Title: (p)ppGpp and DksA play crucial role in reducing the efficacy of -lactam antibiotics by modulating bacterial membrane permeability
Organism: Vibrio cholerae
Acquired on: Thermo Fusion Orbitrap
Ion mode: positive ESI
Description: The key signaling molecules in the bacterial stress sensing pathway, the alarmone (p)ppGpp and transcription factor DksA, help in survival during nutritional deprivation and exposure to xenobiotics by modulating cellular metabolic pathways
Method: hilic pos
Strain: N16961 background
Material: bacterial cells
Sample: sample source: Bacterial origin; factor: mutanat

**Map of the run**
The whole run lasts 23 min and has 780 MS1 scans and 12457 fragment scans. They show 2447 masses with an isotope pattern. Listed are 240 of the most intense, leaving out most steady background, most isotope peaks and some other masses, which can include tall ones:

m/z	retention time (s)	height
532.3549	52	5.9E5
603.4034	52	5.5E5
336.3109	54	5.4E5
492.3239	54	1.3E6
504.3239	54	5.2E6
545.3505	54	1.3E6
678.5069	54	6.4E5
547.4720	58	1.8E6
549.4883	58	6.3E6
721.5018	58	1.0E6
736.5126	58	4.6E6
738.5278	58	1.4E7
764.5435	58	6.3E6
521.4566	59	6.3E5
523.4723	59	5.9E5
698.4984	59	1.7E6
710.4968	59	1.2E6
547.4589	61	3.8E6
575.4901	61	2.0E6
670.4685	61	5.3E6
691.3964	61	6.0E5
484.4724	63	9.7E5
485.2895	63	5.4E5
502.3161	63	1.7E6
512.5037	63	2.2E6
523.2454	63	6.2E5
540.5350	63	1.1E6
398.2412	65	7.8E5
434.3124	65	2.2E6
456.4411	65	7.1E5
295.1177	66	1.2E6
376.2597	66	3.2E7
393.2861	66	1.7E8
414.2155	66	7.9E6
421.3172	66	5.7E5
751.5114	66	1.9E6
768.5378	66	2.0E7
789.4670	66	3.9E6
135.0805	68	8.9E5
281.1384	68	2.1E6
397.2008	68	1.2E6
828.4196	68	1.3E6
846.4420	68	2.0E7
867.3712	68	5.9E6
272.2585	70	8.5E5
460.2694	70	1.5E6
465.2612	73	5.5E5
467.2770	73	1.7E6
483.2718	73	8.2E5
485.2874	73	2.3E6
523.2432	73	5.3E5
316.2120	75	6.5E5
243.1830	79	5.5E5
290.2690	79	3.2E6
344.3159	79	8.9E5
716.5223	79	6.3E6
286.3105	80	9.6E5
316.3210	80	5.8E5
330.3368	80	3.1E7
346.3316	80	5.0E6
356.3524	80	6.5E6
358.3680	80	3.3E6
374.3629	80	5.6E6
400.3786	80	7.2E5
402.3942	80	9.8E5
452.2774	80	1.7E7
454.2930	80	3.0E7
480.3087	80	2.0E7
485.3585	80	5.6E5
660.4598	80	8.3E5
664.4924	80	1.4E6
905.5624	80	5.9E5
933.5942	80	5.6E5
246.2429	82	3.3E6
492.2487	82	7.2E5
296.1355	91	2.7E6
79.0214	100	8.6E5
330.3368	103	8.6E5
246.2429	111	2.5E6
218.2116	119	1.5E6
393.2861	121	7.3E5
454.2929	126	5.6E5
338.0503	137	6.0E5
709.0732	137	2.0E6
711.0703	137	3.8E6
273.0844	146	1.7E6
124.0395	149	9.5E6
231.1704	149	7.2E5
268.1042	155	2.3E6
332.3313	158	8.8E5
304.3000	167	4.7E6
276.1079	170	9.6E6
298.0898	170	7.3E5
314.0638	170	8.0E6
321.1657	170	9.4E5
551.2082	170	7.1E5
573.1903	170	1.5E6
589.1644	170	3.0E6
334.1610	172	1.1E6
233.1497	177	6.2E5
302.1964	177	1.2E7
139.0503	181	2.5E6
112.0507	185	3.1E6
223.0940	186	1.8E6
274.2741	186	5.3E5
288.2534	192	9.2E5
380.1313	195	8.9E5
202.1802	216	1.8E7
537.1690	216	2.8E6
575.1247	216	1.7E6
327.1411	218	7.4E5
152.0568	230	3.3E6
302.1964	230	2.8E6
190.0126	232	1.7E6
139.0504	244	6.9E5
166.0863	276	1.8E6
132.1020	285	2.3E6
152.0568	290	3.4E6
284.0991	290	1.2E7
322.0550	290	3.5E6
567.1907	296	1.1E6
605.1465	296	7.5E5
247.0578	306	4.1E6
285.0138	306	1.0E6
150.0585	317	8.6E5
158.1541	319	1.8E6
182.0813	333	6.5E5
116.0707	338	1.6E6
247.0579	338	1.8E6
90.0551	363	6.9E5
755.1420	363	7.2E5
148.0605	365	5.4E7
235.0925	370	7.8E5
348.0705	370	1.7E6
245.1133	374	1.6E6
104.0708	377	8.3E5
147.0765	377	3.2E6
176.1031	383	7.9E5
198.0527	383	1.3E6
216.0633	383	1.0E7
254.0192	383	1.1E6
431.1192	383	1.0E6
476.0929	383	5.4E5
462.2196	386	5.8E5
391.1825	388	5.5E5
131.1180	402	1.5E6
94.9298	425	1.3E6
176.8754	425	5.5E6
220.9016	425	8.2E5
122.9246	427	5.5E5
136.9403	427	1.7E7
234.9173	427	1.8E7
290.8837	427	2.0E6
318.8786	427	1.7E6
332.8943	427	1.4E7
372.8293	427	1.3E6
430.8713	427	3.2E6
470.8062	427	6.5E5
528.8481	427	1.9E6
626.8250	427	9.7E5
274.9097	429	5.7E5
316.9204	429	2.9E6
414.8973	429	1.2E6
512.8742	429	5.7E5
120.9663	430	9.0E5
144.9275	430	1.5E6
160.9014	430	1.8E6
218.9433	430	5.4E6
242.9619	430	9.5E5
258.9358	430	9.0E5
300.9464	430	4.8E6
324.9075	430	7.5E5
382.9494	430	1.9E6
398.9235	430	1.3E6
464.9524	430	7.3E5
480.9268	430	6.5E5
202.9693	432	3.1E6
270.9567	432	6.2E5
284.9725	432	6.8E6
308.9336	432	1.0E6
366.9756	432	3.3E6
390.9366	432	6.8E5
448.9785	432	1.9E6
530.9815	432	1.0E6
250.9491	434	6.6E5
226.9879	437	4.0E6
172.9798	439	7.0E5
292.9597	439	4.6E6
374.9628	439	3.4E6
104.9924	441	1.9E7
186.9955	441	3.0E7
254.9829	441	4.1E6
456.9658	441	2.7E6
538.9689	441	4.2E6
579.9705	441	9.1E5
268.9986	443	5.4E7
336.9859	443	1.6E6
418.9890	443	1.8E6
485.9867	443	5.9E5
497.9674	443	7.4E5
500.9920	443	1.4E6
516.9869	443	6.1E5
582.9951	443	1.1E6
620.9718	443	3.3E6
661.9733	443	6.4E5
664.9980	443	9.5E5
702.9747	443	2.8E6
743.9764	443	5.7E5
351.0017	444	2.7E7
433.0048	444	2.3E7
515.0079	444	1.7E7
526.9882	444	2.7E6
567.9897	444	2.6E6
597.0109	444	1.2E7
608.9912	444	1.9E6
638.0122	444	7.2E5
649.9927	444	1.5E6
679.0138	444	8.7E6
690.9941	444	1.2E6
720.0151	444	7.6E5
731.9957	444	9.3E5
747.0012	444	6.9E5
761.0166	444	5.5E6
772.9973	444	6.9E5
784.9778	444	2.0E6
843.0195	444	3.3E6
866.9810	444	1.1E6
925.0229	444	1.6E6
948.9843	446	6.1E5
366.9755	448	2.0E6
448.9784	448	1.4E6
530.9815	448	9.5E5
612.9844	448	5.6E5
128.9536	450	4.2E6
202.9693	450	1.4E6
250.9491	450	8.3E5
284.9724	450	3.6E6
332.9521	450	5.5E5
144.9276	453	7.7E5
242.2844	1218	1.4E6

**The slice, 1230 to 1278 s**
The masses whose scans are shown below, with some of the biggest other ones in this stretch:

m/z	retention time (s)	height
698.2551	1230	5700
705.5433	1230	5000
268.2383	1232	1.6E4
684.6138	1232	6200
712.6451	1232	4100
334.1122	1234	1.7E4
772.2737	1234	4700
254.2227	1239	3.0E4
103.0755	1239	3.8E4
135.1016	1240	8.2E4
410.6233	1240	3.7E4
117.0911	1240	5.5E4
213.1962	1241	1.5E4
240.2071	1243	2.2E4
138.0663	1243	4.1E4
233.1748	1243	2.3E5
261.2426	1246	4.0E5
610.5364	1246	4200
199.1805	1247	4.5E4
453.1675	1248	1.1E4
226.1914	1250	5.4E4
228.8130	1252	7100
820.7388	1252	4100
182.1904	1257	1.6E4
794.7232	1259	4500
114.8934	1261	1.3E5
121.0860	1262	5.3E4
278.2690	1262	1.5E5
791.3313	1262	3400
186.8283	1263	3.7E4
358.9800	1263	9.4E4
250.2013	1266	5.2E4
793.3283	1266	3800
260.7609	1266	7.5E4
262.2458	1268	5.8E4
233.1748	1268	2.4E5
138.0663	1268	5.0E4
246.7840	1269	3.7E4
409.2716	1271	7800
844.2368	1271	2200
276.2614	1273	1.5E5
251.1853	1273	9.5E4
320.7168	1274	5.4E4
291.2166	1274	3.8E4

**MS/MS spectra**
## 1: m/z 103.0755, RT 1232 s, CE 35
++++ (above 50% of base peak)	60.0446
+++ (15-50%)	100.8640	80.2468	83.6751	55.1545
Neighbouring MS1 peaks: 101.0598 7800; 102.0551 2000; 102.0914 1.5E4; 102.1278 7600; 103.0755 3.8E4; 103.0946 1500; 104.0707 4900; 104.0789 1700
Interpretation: The ion is C5H11O2+. A better scan would help confirm this. Some main peaks are unassigned, so the spectrum may be mixed.

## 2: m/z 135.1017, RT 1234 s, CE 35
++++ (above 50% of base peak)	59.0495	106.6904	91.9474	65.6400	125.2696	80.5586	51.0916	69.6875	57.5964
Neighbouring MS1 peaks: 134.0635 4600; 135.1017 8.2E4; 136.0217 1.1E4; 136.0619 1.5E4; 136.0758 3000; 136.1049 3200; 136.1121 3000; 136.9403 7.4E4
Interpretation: The ion is C6H15O3+. A better scan would help confirm this. Some main peaks are unassigned, so the spectrum may be mixed.

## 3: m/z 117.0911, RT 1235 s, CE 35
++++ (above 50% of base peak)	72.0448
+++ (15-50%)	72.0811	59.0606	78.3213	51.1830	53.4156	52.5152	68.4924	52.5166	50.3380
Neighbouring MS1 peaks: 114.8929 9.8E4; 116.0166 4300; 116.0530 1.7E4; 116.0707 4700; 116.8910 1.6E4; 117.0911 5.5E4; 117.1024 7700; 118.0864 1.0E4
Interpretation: Likely formula C6H12O2 ([M+H]+, ion C6H13O2+). Some main peaks are unassigned, so the spectrum may be mixed.

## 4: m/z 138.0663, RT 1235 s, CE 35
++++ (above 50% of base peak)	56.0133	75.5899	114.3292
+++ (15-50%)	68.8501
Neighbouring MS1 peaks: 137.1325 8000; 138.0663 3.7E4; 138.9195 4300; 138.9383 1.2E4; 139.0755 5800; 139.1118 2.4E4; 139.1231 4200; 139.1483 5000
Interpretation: The ion is C6H8N3O+. A better scan would help confirm this. Some main peaks are unassigned, so the spectrum may be mixed.

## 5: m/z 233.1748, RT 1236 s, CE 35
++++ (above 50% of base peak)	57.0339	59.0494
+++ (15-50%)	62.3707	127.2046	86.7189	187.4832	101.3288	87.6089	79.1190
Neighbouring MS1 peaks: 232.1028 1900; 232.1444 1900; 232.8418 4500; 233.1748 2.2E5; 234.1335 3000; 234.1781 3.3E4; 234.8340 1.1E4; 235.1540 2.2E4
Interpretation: The ion is C12H25O4+.
Peak formulas, by exact mass:
- 57.0339 C3H5O+ loss of C9H20O3
- 59.0494 C3H7O+ loss of C9H18O3

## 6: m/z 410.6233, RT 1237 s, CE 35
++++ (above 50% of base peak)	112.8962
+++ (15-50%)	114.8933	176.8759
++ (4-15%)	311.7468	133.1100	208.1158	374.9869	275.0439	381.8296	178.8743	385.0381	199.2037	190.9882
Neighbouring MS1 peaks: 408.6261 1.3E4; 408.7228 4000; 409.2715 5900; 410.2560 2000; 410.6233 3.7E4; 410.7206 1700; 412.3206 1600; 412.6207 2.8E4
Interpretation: Reads as inorganic or metal-containing ion. A better scan would help confirm this.

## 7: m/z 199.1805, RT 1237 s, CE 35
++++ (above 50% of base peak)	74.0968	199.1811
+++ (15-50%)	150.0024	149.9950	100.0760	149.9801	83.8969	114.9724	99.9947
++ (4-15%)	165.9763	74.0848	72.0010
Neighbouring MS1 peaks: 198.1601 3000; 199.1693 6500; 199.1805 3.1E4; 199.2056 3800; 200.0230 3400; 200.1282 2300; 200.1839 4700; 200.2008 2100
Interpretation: Ion formula probably C11H23N2O+.

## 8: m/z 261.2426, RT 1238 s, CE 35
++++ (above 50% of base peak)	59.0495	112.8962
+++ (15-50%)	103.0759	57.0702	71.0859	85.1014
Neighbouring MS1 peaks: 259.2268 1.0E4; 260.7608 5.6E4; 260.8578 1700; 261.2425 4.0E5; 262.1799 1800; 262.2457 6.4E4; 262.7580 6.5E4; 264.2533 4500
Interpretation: Likely formula C15H32O3 ([M+H]+, ion C15H33O3+).
Candidates for C15H32O3 [M+H]+, with the chance of each:
- 1-[2-(2-methoxyethoxy)ethoxy]decane, CCCCCCCCCCOCCOCCOC (0.45)
- not listed (0.55)
Peak formulas, by exact mass:
- 57.0702 C4H9+
- 59.0495 C3H7O+
- 71.0859 C5H11+ loss of C10H22O3
- 85.1014 C6H13+ loss of C9H20O3
- 103.0759 C5H11O2+ loss of C10H22O

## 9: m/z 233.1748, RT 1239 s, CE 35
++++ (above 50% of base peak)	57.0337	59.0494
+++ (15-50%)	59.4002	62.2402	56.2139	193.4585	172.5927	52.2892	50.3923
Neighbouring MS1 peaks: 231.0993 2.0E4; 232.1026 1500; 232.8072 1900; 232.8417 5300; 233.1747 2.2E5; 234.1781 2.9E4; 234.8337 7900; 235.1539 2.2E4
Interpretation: The ion is C12H25O4+.
Peak formulas, by exact mass:
- 57.0337 C3H5O+ loss of C9H20O3
- 59.0494 C3H7O+ loss of C9H18O3

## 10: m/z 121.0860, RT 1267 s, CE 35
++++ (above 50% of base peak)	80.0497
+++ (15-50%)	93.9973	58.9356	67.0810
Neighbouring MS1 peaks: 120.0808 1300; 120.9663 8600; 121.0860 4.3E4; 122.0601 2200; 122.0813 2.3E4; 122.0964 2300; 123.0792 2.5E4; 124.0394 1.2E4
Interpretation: Ion formula probably C5H13O3+. Some main peaks are unassigned, so the spectrum may be mixed.

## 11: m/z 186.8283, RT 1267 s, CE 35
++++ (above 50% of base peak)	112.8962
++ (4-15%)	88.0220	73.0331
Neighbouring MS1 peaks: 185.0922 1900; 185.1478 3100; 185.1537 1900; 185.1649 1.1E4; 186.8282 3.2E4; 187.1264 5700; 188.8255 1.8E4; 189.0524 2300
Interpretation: Reads as inorganic or metal-containing ion. A better scan would help confirm this.

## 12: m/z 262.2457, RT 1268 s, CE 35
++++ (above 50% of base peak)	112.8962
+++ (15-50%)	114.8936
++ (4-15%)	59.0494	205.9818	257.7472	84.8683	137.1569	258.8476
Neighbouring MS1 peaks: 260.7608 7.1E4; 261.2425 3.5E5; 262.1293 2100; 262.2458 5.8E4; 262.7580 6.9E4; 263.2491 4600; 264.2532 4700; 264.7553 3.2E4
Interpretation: The ion is C15H33O3+. The selected precursor is its M+1 isotope peak. The spectrum may be mixed.

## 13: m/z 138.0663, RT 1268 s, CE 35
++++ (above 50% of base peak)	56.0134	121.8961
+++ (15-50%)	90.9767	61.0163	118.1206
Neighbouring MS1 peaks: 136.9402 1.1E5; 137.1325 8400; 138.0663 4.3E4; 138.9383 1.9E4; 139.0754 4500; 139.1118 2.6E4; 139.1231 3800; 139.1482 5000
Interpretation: Likely formula C6H7N3O ([M+H]+, ion C6H8N3O+). Some main peaks are unassigned, so the spectrum may be mixed.

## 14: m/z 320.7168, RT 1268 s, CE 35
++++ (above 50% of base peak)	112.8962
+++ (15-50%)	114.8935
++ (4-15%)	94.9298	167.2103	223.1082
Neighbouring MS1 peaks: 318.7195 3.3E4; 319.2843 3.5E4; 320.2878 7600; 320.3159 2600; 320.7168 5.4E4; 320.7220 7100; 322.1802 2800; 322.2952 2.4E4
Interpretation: Reads as inorganic or metal-containing ion. A better scan would help confirm this.

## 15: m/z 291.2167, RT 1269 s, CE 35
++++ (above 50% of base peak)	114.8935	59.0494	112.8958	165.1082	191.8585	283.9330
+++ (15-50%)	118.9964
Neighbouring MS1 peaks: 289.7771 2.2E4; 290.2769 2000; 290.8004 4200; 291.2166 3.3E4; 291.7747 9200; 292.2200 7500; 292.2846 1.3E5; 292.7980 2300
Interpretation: Ion formula probably C15H31O5+. A better scan would help confirm this. Some main peaks are unassigned, so the spectrum may be mixed.

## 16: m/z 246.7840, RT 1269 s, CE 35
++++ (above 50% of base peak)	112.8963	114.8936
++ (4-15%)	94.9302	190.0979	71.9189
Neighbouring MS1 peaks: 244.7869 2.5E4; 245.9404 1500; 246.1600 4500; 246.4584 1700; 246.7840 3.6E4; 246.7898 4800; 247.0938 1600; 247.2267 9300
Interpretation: Reads as inorganic or metal-containing ion. A better scan would help confirm this.

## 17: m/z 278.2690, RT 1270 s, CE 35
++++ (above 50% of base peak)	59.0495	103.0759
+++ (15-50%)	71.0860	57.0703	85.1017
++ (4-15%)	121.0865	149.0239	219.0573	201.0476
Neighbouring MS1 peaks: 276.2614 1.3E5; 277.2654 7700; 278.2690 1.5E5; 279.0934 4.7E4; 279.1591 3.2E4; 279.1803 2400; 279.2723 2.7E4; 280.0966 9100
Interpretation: [M+NH4]+ of C15H32O3; a weak lead is 1-[2-(2-methoxyethoxy)ethoxy]decane, CCCCCCCCCCOCCOCCOC or something close to it. Class: Organooxygen compounds.
Peak formulas, by exact mass:
- 57.0703 C4H9+
- 59.0495 C3H7O+
- 71.0860 C5H11+
- 85.1017 C6H13+
- 103.0759 C5H11O2+
- 121.0865 C5H13O3+ loss of C10H23N

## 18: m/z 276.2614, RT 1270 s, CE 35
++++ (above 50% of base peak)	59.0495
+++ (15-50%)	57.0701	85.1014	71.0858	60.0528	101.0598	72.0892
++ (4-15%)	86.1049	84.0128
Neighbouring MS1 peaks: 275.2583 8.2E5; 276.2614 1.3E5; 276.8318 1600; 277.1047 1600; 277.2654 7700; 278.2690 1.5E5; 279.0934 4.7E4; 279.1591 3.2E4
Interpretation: Likely formula C16H34O3 ([M+H]+, ion C16H35O3+). The selected precursor is its M+1 isotope peak.

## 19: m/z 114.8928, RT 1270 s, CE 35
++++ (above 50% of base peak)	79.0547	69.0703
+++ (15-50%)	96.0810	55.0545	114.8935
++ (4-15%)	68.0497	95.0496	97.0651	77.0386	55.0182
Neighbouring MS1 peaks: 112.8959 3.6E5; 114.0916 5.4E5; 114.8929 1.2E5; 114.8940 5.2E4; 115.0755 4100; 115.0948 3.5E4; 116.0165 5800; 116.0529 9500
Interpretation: No confident match or formula.

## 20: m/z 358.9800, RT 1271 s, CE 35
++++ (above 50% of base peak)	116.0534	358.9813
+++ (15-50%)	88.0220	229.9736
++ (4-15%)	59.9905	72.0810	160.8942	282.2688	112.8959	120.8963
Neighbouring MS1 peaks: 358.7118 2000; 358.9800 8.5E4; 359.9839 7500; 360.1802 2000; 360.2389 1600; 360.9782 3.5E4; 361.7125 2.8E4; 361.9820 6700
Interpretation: Reads as aluminium adduct ion (AlC15H8O7S+).

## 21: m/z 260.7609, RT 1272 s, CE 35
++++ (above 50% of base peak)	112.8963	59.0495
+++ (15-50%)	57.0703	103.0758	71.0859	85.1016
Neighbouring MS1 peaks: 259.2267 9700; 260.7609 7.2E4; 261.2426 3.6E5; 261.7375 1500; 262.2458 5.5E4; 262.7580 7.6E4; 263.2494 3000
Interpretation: Unknown. The spectrum may be mixed.

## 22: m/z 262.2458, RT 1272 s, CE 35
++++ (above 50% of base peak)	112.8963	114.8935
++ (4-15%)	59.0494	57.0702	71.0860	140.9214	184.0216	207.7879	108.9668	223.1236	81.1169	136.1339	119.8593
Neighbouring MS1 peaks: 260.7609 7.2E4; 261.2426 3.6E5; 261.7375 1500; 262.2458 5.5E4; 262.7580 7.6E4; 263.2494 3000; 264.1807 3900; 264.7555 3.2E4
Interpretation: The ion is C15H33O3+. The selected precursor is its M+1 isotope peak. The spectrum may be mixed.

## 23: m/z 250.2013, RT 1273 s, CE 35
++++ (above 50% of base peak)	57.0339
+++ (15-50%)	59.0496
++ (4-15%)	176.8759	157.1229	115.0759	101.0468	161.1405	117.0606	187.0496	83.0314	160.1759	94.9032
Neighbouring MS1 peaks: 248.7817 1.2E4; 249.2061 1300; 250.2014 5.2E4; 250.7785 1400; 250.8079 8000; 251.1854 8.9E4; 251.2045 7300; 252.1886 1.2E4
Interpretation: Ion formula probably C12H28NO4+.
Candidates for C12H24O4 [M+NH4]+, with the chance of each:
- C=CCOCC(C)OCC(C)OCC(C)O (0.31)
- 2-[2-(2-prop-2-enoxypropoxy)propoxy]propan-1-ol, C=CCOC(C)COC(C)COC(C)CO (0.05)
- not listed (0.64)
Peak formulas, by exact mass:
- 57.0339 C3H5O+
- 59.0496 C3H7O+ loss of C9H21NO3
- 115.0759 C6H11O2+
- 157.1229 C9H17O2+

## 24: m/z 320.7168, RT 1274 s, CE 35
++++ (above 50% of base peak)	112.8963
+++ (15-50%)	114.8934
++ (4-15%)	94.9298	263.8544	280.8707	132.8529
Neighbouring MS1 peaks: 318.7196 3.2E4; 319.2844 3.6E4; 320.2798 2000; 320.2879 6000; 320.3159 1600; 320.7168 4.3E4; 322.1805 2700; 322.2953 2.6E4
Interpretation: Reads as inorganic or metal-containing ion. A better scan would help confirm this.

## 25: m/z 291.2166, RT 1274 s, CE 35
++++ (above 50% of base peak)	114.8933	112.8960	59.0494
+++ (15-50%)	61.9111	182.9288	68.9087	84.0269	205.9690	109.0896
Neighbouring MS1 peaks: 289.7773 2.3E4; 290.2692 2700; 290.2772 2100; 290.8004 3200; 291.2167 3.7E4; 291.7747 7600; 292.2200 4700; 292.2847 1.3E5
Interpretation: Ion formula probably C15H31O5+. A better scan would help confirm this. Some main peaks are unassigned, so the spectrum may be mixed.

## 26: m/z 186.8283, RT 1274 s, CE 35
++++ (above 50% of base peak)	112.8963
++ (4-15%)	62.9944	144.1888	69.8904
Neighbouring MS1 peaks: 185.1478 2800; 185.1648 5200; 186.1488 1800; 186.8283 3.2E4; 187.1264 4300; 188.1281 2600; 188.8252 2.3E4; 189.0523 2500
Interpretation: Reads as inorganic or metal-containing ion.

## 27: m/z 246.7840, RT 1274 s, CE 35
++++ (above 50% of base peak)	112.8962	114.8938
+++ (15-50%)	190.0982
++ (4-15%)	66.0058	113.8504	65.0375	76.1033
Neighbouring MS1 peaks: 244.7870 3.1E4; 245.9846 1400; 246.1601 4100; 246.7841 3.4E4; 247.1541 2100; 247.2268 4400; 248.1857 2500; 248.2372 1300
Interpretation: Reads as inorganic or metal-containing ion. A better scan would help confirm this.

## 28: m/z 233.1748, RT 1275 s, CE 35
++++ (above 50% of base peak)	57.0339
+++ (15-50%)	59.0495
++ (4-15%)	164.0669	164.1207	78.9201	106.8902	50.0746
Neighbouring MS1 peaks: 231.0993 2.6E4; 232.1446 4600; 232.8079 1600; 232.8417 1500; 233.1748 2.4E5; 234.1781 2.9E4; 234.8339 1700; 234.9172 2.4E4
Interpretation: Ion formula probably C12H25O4+.
Candidates, with the chance of each:
- 3-[3-(3-prop-2-enoxypropoxy)propoxy]propan-1-ol, C=CCOCCCOCCCOCCCO as [M+H]+ (0.06)
- Tetrapropylene glycol, CC(O)COC(C)COC(C)COC(C)CO as [M+H-H2O]+ (0.05)
- CC=COC(C)COCC(C)OCC(C)O as [M+H]+ (in silico) (0.04)
- not listed (0.85)
Peak formulas, by exact mass:
- 57.0339 C3H5O+ loss of C9H20O3
- 59.0495 C3H7O+ loss of C9H18O3

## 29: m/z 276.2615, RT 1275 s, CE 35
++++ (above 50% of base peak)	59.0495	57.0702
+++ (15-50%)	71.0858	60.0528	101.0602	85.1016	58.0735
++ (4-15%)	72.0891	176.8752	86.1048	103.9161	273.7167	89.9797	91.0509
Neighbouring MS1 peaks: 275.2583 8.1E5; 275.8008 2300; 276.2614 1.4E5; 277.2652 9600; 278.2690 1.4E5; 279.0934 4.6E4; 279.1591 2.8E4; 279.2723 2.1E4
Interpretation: Likely formula C16H34O3 ([M+H]+, ion C16H35O3+). The selected precursor is its M+1 isotope peak.

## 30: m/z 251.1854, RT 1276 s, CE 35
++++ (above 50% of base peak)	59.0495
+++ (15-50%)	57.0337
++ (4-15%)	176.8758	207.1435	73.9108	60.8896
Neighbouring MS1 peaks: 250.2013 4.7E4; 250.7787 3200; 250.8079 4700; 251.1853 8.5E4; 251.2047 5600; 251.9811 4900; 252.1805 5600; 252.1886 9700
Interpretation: [M+H]+ of C12H26O5; best candidate, uncertain: Tetrapropylene glycol, CC(O)COC(C)COC(C)COC(C)CO. Class: Organooxygen compounds.
Candidates for C12H26O5 [M+H]+, with the chance of each:
- Tetrapropylene glycol, CC(O)COC(C)COC(C)COC(C)CO (0.53)
- CC(O)COC(C)COCC(C)OCC(C)O (0.06)
- 1-[2-[2-(2-hydroxypropoxy)propoxy]propoxy]propan-2-ol, CC(O)COCC(C)OCC(C)OCC(C)O (0.05)
- CC(O)COCC(C)OC(C)COCC(C)O (0.05)
- 3-[3-[3-(3-hydroxypropoxy)propoxy]propoxy]propan-1-ol, OCCCOCCCOCCCOCCCO (0.05)
- not listed (0.26)
Peak formulas, by exact mass:
- 57.0337 C3H5O+
- 59.0495 C3H7O+ loss of C9H20O4

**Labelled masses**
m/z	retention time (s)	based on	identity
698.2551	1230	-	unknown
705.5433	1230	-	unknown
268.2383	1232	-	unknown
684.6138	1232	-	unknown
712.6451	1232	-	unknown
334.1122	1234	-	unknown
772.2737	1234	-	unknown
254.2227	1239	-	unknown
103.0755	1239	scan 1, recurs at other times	probably C5H11O2+ (the spectrum may be mixed) (perhaps background, or a peak's tail)
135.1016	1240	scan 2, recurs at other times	probably C6H15O3+ (the spectrum may be mixed) (perhaps background, or a peak's tail)
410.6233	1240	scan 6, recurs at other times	probably an inorganic or metal-containing ion (perhaps background, or a peak's tail)
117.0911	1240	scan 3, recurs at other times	probably C6H12O2 [M+H]+ (the spectrum may be mixed) (perhaps background, or a peak's tail)
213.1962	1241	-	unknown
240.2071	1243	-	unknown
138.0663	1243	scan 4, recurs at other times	probably C6H8N3O+ (the spectrum may be mixed) (perhaps background, or a peak's tail)
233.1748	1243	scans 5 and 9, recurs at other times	C12H25O4+ (perhaps background, or a peak's tail)
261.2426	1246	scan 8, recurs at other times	probably C15H32O3 [M+H]+ (perhaps background, or a peak's tail)
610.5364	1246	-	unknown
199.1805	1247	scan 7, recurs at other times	tentatively C11H23N2O+ (perhaps background, or a peak's tail)
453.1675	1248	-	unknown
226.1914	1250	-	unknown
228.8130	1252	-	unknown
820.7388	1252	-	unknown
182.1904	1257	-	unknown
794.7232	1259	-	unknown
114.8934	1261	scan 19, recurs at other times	unknown (perhaps background, or a peak's tail)
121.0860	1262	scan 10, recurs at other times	tentatively C5H13O3+ (the spectrum may be mixed) (perhaps background, or a peak's tail)
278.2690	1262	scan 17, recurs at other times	tentatively 1-[2-(2-methoxyethoxy)ethoxy]decane or an isomer, C15H32O3 [M+NH4]+, usually a lab contaminant (perhaps background, or a peak's tail)
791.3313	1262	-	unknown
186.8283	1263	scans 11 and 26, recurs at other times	probably an inorganic or metal-containing ion (perhaps background, or a peak's tail)
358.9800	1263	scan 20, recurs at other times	probably an aluminium adduct ion (perhaps background, or a peak's tail)
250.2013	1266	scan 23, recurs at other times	tentatively C12H28NO4+ (perhaps background, or a peak's tail)
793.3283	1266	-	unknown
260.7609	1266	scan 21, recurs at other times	unknown (perhaps background, or a peak's tail)
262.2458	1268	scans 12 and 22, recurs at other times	perhaps an isotope peak of C15H33O3+ (perhaps background, or a peak's tail)
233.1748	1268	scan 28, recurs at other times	tentatively C12H25O4+ (perhaps background, or a peak's tail)
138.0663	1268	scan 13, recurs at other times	probably C6H7N3O [M+H]+ (the spectrum may be mixed) (perhaps background, or a peak's tail)
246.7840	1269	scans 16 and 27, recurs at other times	probably an inorganic or metal-containing ion (perhaps background, or a peak's tail)
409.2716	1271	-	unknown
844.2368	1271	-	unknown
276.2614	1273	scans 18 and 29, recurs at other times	perhaps an isotope peak of C16H35O3+ (perhaps background, or a peak's tail)
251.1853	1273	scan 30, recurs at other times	tentatively Tetrapropylene glycol, C12H26O5 [M+H]+, usually a lab contaminant (perhaps background, or a peak's tail)
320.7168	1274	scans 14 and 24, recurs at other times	probably an inorganic or metal-containing ion (perhaps background, or a peak's tail)
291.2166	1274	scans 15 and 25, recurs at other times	tentatively C15H31O5+ (the spectrum may be mixed) (perhaps background, or a peak's tail)